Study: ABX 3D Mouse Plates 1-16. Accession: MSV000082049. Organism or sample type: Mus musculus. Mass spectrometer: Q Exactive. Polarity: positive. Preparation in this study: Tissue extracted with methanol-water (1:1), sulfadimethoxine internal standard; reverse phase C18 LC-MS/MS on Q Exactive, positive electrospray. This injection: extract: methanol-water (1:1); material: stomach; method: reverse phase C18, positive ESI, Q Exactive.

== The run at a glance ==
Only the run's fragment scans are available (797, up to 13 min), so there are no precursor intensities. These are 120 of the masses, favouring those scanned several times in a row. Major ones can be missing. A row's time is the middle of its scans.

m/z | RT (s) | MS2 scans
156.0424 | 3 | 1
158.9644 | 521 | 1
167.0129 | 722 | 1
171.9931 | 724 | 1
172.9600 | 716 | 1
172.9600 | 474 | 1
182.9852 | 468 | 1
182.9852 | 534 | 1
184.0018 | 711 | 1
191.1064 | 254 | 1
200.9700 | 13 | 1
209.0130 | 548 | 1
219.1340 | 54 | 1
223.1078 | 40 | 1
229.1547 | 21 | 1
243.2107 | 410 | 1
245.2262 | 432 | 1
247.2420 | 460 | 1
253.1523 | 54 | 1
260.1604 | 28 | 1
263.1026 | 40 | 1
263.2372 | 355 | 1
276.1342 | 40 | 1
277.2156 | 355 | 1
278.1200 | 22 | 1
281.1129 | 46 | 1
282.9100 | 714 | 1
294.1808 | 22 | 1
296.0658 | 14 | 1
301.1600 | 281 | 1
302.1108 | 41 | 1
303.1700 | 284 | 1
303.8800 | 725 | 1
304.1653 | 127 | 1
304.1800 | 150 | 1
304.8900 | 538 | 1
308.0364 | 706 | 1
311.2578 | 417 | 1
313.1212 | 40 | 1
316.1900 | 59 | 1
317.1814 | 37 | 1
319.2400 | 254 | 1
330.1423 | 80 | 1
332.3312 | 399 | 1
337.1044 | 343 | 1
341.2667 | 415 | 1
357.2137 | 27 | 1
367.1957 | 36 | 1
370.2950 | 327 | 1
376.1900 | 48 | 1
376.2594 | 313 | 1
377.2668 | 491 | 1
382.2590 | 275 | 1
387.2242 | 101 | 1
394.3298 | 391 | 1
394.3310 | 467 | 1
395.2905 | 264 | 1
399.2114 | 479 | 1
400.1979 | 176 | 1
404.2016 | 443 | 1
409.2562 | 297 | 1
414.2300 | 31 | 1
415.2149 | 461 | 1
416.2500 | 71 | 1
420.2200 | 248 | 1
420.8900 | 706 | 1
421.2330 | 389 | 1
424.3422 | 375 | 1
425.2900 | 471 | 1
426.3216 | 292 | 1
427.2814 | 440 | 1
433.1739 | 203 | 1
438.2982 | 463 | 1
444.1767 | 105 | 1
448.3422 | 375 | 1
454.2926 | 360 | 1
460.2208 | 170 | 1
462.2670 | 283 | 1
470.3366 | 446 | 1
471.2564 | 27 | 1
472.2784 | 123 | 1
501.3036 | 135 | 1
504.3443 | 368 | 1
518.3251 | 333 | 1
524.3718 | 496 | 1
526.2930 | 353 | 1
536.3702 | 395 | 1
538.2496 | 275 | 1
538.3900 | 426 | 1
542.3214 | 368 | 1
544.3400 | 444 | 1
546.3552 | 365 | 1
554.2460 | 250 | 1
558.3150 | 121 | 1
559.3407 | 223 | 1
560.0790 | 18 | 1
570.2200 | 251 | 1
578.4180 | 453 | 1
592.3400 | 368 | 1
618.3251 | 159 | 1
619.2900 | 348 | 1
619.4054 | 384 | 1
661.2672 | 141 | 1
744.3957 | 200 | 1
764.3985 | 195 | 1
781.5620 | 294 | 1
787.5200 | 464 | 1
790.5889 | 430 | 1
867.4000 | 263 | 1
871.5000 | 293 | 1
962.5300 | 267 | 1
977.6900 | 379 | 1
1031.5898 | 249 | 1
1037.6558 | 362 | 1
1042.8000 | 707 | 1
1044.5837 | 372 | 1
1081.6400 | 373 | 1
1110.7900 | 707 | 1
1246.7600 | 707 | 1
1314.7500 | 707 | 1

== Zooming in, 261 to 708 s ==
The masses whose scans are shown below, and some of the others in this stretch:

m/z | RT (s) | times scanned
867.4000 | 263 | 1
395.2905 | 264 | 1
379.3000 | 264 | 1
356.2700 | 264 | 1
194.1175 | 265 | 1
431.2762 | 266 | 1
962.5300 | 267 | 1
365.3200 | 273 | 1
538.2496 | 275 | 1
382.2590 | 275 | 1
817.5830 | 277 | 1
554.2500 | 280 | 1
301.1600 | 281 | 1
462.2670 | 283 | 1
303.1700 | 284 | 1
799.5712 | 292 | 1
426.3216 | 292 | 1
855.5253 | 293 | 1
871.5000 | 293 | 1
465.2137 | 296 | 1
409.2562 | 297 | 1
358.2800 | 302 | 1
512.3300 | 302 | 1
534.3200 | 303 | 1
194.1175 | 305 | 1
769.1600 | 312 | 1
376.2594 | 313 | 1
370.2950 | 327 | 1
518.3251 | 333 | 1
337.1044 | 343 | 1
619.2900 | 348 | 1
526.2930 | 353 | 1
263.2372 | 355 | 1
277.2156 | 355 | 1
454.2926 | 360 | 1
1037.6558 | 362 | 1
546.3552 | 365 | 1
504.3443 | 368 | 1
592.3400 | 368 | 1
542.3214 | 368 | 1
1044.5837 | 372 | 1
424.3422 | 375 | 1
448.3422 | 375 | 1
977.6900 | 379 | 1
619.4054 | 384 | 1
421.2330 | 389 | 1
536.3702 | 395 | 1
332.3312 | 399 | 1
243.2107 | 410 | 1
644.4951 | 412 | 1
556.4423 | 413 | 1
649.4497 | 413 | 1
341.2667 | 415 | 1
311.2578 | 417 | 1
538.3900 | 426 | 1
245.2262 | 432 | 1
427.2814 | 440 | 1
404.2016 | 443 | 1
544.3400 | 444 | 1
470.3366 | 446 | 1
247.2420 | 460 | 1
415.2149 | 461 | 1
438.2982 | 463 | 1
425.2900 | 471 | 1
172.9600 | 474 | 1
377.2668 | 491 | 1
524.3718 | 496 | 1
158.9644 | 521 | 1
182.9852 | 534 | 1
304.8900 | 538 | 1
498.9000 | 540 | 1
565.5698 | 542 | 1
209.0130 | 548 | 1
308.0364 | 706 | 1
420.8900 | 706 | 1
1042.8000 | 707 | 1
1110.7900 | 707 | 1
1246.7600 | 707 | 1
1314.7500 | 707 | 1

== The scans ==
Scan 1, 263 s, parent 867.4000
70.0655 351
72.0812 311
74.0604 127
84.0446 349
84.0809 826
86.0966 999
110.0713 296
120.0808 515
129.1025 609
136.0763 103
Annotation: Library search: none. No confident formula. Small ions: 136.0763 C8H10NO+, 129.1025 C6H13N2O+, 120.0808 C8H10N+, 110.0713 C5H8N3+, 86.0966 C5H12N+, 84.0809 C5H10N+, 84.0446 C4H6NO+, 74.0604 C3H8NO+, 72.0812 C4H10N+, 70.0655 C4H8N+. Possible markers: 120.0808 (phenylalanine immonium), 110.0713 (histidine immonium), 86.0966 (leucine or isoleucine immonium).

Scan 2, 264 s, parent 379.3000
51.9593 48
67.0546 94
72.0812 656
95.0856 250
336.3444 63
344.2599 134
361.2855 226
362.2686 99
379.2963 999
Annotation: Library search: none. No confident formula. Small ions: 95.0856 C7H11+, 72.0812 C4H10N+, 67.0546 C5H7+.

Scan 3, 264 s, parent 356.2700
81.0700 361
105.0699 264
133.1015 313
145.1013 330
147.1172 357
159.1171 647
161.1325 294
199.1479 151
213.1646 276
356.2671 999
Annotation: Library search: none. Formula candidates: C22H34N3O+ 0.28. Small ions: 161.1325 C12H17+, 159.1171 C12H15+, 147.1172 C11H15+, 145.1013 C11H13+, 133.1015 C10H13+, 105.0699 C8H9+, 81.0700 C6H9+.

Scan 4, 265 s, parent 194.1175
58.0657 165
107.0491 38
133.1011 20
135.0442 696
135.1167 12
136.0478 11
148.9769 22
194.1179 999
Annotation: Tentatively (4-carboxyphenyl)methyl-trimethylazanium, C[N+](C)(C)Cc1ccc(C(=O)O)cc1 (C11H16NO2, [M]+).
Peak formulas, by exact mass:
58.0657 = C3H8N+
107.0491 = C7H7O+
135.0442 = C8H7O2+
194.1179 = precursor
Possible structures for C11H16NO2 [M]+ (probability):
(4-carboxyphenyl)methyl-trimethylazanium, C[N+](C)(C)Cc1ccc(C(=O)O)cc1, p=58%
(3-carboxyphenyl)methyl-trimethylazanium, C[N+](C)(C)Cc1cccc(C(=O)O)c1, p=6%
not listed, p=36%

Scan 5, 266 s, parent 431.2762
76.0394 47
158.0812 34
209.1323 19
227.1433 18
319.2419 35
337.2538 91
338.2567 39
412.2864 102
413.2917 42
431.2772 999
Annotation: Composition C24H40NaO5+; not identified further.
Peak formulas, by exact mass:
209.1323 = C16H17+
227.1433 = C16H19O+
337.2538 = C24H33O+
431.2772 = precursor

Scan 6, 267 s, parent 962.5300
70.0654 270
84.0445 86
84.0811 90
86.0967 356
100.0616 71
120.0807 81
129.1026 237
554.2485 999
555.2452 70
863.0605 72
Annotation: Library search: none. No confident formula. Small ions: 129.1026 C6H13N2O+, 120.0807 C8H10N+, 86.0967 C5H12N+, 84.0811 C5H10N+, 84.0445 C4H6NO+, 70.0654 C4H8N+. Possible markers: 86.0967 (leucine or isoleucine immonium), 70.0654 (proline immonium).

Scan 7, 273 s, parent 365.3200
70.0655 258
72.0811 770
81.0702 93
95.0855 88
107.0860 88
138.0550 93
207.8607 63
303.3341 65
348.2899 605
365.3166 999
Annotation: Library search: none. No confident formula. Small ions: 138.0550 C7H8NO2+, 107.0860 C8H11+, 95.0855 C7H11+, 81.0702 C6H9+, 72.0811 C4H10N+, 70.0655 C4H8N+. Possible markers: 70.0655 (proline immonium).

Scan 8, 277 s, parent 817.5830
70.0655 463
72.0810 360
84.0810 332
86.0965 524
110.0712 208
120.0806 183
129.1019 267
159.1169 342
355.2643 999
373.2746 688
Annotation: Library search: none. No confident formula. Small ions: 159.1169 C12H15+, 120.0806 C8H10N+, 110.0712 C5H8N3+, 86.0965 C5H12N+, 84.0810 C5H10N+, 72.0810 C4H10N+, 70.0655 C4H8N+. Possible markers: 120.0806 (phenylalanine immonium), 110.0712 (histidine immonium), 86.0965 (leucine or isoleucine immonium).

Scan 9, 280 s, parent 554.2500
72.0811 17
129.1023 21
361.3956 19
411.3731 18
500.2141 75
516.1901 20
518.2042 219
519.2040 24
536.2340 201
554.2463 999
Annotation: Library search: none. No confident formula. Small ions: 129.1023 C6H13N2O+, 72.0811 C4H10N+.

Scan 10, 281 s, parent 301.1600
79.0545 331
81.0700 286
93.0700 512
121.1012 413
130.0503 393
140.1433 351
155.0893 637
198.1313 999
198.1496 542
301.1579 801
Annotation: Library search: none. No confident formula. Small ions: 140.1433 C9H18N+, 130.0503 C5H8NO3+, 121.1012 C9H13+, 93.0700 C7H9+, 81.0700 C6H9+, 79.0545 C6H7+.

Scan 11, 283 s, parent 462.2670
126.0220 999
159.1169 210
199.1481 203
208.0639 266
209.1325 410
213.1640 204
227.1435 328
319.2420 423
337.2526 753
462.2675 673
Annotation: Tentative composition C26H40NO4S+.
Peak formulas, by exact mass:
126.0220 = C2H8NO3S+
159.1169 = C12H15+
199.1481 = C15H19+
208.0639 = C7H14NO4S+
209.1325 = C16H17+
213.1640 = C16H21+
227.1435 = C16H19O+
319.2420 = C24H31+
337.2526 = C24H33O+
462.2675 = precursor

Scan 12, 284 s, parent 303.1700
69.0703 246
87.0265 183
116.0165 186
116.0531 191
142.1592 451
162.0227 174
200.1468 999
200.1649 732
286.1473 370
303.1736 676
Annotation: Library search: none. No confident formula. Small ions: 142.1592 C9H20N+, 69.0703 C5H9+.

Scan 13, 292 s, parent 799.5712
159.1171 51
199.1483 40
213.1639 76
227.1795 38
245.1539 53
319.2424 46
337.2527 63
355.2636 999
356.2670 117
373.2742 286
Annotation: Tentative composition C48H79O9+. This ion alone may not settle the call.
Peak formulas, by exact mass:
159.1171 = C12H15+
199.1483 = C15H19+
213.1639 = C16H21+
245.1539 = C16H21O2+
319.2424 = C24H31+
337.2527 = C24H33O+
355.2636 = C24H35O2+
373.2742 = C24H37O3+

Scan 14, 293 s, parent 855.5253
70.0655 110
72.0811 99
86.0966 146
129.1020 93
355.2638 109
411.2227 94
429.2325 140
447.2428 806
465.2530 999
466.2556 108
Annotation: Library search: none. No confident formula. Small ions: 86.0966 C5H12N+, 72.0811 C4H10N+, 70.0655 C4H8N+.

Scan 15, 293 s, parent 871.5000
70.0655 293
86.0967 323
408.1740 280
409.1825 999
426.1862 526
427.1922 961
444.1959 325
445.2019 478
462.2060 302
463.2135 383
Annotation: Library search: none. No confident formula. Small ions: 86.0967 C5H12N+, 70.0655 C4H8N+. Possible markers: 86.0967 (leucine or isoleucine immonium), 70.0655 (proline immonium).

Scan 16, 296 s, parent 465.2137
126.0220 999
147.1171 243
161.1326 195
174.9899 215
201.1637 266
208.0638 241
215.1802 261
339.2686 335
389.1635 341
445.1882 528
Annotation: Tentative composition C25H29N4O5+. This spectrum alone may not be enough to confirm it.
Peak formulas, by exact mass:
147.1171 = C11H15+
161.1326 = C12H17+
201.1637 = C15H21+
208.0638 = C13H8N2O+•
215.1802 = C16H23+
389.1635 = C24H23NO4+•

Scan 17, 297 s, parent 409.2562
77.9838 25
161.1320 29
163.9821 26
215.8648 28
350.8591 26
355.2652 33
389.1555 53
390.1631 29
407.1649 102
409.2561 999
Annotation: Tentative composition C21H38NaO6+. This ion alone may not settle the call.

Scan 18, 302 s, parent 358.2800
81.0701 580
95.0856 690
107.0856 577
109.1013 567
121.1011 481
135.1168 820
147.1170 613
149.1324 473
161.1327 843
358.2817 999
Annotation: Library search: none. No confident formula. Small ions: 149.1324 C11H17+, 147.1170 C11H15+, 135.1168 C10H15+, 121.1011 C9H13+, 109.1013 C8H13+, 107.0856 C8H11+, 95.0856 C7H11+, 81.0701 C6H9+.

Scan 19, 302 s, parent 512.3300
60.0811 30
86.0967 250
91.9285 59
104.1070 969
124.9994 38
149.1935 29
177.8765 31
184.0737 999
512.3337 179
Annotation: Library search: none. No confident formula. Small ions: 104.1070 C5H14NO+, 86.0967 C5H12N+. Possible markers: 104.1070 (choline).

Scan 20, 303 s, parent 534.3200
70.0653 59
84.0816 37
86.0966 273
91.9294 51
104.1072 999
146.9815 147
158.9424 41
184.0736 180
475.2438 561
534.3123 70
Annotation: Probably PC 18:2, C26H48NO8P, as [M+H]+. A better scan would help confirm this.
Peak formulas, by exact mass:
70.0653 = C4H8N+
86.0966 = C5H12N+
104.1072 = C5H14NO+
184.0736 = C5H15NO4P+

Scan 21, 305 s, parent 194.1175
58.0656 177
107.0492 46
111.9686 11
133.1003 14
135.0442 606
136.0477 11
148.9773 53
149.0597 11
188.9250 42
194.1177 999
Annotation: Tentatively (4-carboxyphenyl)methyl-trimethylazanium, C[N+](C)(C)Cc1ccc(C(=O)O)cc1 (C11H16NO2, [M]+).
Peak formulas, by exact mass:
58.0656 = C3H8N+
107.0492 = C7H7O+
135.0442 = C8H7O2+
194.1177 = precursor
Possible structures for C11H16NO2 [M]+ (probability):
(4-carboxyphenyl)methyl-trimethylazanium, C[N+](C)(C)Cc1ccc(C(=O)O)cc1, p=57%
(3-carboxyphenyl)methyl-trimethylazanium, C[N+](C)(C)Cc1cccc(C(=O)O)c1, p=6%
not listed, p=37%

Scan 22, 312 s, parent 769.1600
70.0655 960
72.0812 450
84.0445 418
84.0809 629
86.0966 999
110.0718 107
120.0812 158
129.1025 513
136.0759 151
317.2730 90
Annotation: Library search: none. No confident formula. Small ions: 136.0759 C8H10NO+, 129.1025 C6H13N2O+, 120.0812 C8H10N+, 86.0966 C5H12N+, 84.0809 C5H10N+, 84.0445 C4H6NO+, 72.0812 C4H10N+, 70.0655 C4H8N+. Possible markers: 136.0759 (tyrosine immonium), 120.0812 (phenylalanine immonium), 86.0966 (leucine or isoleucine immonium).

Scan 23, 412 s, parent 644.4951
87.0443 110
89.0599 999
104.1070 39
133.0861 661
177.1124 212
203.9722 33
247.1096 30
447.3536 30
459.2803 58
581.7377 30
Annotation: Ion C32H70NO11+, likely [M+NH4]+ of C32H66O11; structure open.
Peak formulas, by exact mass:
87.0443 = C4H7O2+
89.0599 = C4H9O2+
133.0861 = C6H13O3+
177.1124 = C8H17O4+
459.2803 = C20H43O11+
Possible structures for C32H66O11 [M+NH4]+ (probability):
CCCCCCCCCCCCOCCOCCOCCOCCOCCOCCOCCOCCOCCOCCO, p=37%
CC(C)CC(C)CC(CC(C)C)OCCOCCOCCOCCOCCOCCOCCOCCOCCOCCO, p=6%
CCCCCCCCCCC(C)OCCOCCOCCOCCOCCOCCOCCOCCOCCOCCO (in silico), p=4%
not listed, p=53%

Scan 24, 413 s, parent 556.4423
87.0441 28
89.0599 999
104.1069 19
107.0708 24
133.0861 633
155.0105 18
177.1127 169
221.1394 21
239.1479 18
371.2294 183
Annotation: [M+NH4]+ of C28H58O9; probably Octaethylene glycol monododecyl ether, CCCCCCCCCCCCOCCOCCOCCOCCOCCOCCOCCOCCO or a near isomer. Class: Organooxygen compounds.
Peak formulas, by exact mass:
89.0599 = C4H9O2+
133.0861 = C6H13O3+
177.1127 = C8H17O4+
371.2294 = C16H35O9+

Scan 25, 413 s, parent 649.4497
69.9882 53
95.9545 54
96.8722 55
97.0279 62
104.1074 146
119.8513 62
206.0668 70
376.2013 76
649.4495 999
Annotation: Comes out with scan 23, and the two masses fit one molecule, C32H66O11, as [M+NH4]+ there and [M+Na]+ here. That would make the ion C32H66NaO11+.

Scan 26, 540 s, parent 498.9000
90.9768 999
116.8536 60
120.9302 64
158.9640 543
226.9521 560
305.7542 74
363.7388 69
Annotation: Reads as salt cluster ion.

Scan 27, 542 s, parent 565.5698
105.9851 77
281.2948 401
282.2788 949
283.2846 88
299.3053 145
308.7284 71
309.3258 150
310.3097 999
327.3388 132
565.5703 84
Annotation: [M+H]+ of C36H72N2O2; probably N-[2-(hexadecanoylamino)ethyl]octadecanamide, CCCCCCCCCCCCCCCCCC(=O)NCCNC(=O)CCCCCCCCCCCCCCC or a near isomer.
Peak formulas, by exact mass:
281.2948 = C18H37N2+
282.2788 = C18H36NO+
299.3053 = C18H39N2O+
309.3258 = C20H41N2+
310.3097 = C20H40NO+
565.5703 = precursor

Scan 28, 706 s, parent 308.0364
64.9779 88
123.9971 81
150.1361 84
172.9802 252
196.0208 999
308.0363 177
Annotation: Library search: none. Formula candidates: C8H10N3O10+ 0.13.

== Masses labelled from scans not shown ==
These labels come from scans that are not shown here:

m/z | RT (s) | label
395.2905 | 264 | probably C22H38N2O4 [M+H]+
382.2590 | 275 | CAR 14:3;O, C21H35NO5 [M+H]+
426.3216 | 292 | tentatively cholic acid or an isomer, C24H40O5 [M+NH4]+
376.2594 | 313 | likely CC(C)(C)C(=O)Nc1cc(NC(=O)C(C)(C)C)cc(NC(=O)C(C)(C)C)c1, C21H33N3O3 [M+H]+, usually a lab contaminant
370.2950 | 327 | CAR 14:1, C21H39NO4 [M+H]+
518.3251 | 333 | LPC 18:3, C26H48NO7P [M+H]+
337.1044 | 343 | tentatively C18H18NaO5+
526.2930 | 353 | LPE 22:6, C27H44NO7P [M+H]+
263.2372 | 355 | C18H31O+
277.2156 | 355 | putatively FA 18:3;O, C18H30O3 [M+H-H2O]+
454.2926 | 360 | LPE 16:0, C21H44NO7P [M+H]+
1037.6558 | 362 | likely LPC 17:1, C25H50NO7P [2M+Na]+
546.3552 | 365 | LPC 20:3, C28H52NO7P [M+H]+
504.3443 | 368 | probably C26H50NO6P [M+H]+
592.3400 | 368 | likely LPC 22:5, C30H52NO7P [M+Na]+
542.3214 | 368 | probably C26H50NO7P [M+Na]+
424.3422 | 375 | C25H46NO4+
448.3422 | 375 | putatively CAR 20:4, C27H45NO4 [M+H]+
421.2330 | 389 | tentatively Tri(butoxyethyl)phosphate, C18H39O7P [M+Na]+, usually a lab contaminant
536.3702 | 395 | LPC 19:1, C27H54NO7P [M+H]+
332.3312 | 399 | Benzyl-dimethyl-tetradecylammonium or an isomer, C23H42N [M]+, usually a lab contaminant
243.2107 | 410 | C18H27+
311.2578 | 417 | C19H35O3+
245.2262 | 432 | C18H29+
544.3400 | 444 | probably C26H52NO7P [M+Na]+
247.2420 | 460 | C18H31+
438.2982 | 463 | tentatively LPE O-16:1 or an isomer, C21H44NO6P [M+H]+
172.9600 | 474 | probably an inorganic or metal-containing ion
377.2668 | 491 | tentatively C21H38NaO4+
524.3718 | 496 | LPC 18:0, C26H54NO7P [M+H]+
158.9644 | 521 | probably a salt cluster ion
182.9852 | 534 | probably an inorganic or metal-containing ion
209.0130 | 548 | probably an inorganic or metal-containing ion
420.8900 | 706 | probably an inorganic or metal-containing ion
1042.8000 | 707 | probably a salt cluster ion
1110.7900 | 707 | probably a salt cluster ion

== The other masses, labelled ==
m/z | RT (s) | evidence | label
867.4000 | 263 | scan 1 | unknown
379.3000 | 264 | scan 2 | unknown
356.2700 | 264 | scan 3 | unknown
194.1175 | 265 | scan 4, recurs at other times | tentatively (4-carboxyphenyl)methyl-trimethylazanium, C11H16NO2 [M]+, usually a lab contaminant (perhaps background, or a peak's tail)
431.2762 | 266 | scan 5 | C24H40NaO5+
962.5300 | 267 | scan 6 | unknown
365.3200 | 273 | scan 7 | unknown
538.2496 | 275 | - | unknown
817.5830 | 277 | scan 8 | unknown
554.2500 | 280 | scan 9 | unknown
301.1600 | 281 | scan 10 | unknown
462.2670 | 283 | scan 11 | tentatively C26H40NO4S+
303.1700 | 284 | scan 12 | unknown
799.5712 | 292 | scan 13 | tentatively C48H79O9+
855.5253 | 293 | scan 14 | unknown
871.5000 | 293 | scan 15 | unknown
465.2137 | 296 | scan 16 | tentatively C25H29N4O5+
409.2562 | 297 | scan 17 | tentatively C21H38NaO6+
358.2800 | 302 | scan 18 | unknown
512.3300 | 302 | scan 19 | unknown
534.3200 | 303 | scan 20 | likely PC 18:2, C26H48NO8P [M+H]+
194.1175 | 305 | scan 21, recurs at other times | tentatively (4-carboxyphenyl)methyl-trimethylazanium, C11H16NO2 [M]+, usually a lab contaminant (perhaps background, or a peak's tail)
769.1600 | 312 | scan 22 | unknown
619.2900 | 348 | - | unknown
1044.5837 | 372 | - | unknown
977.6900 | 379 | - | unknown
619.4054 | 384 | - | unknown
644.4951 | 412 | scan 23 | probably C32H66O11 [M+NH4]+, in a PEG-type series, so probably a contaminant
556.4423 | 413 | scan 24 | likely Octaethylene glycol monododecyl ether or an isomer, C28H58O9 [M+NH4]+, usually a lab contaminant
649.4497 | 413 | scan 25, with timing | probably [M+Na]+ of the molecule that gives 644.4951 (C32H66O11), in a PEG-type series, so probably a contaminant
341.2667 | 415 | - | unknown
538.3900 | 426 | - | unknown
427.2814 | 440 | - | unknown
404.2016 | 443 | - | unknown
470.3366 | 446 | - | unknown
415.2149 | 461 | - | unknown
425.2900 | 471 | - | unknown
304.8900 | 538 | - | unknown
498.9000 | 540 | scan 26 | probably a salt cluster ion
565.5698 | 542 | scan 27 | likely N-[2-(hexadecanoylamino)ethyl]octadecanamide or an isomer, C36H72N2O2 [M+H]+, usually a lab contaminant
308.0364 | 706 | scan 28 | unknown
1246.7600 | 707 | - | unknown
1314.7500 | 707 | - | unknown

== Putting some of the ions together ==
- At 412 s, 2 masses probably come from one molecule, C32H66O11, in a PEG-type series, so probably a contaminant: 644.4951 [M+NH4]+ and 649.4497 [M+Na]+.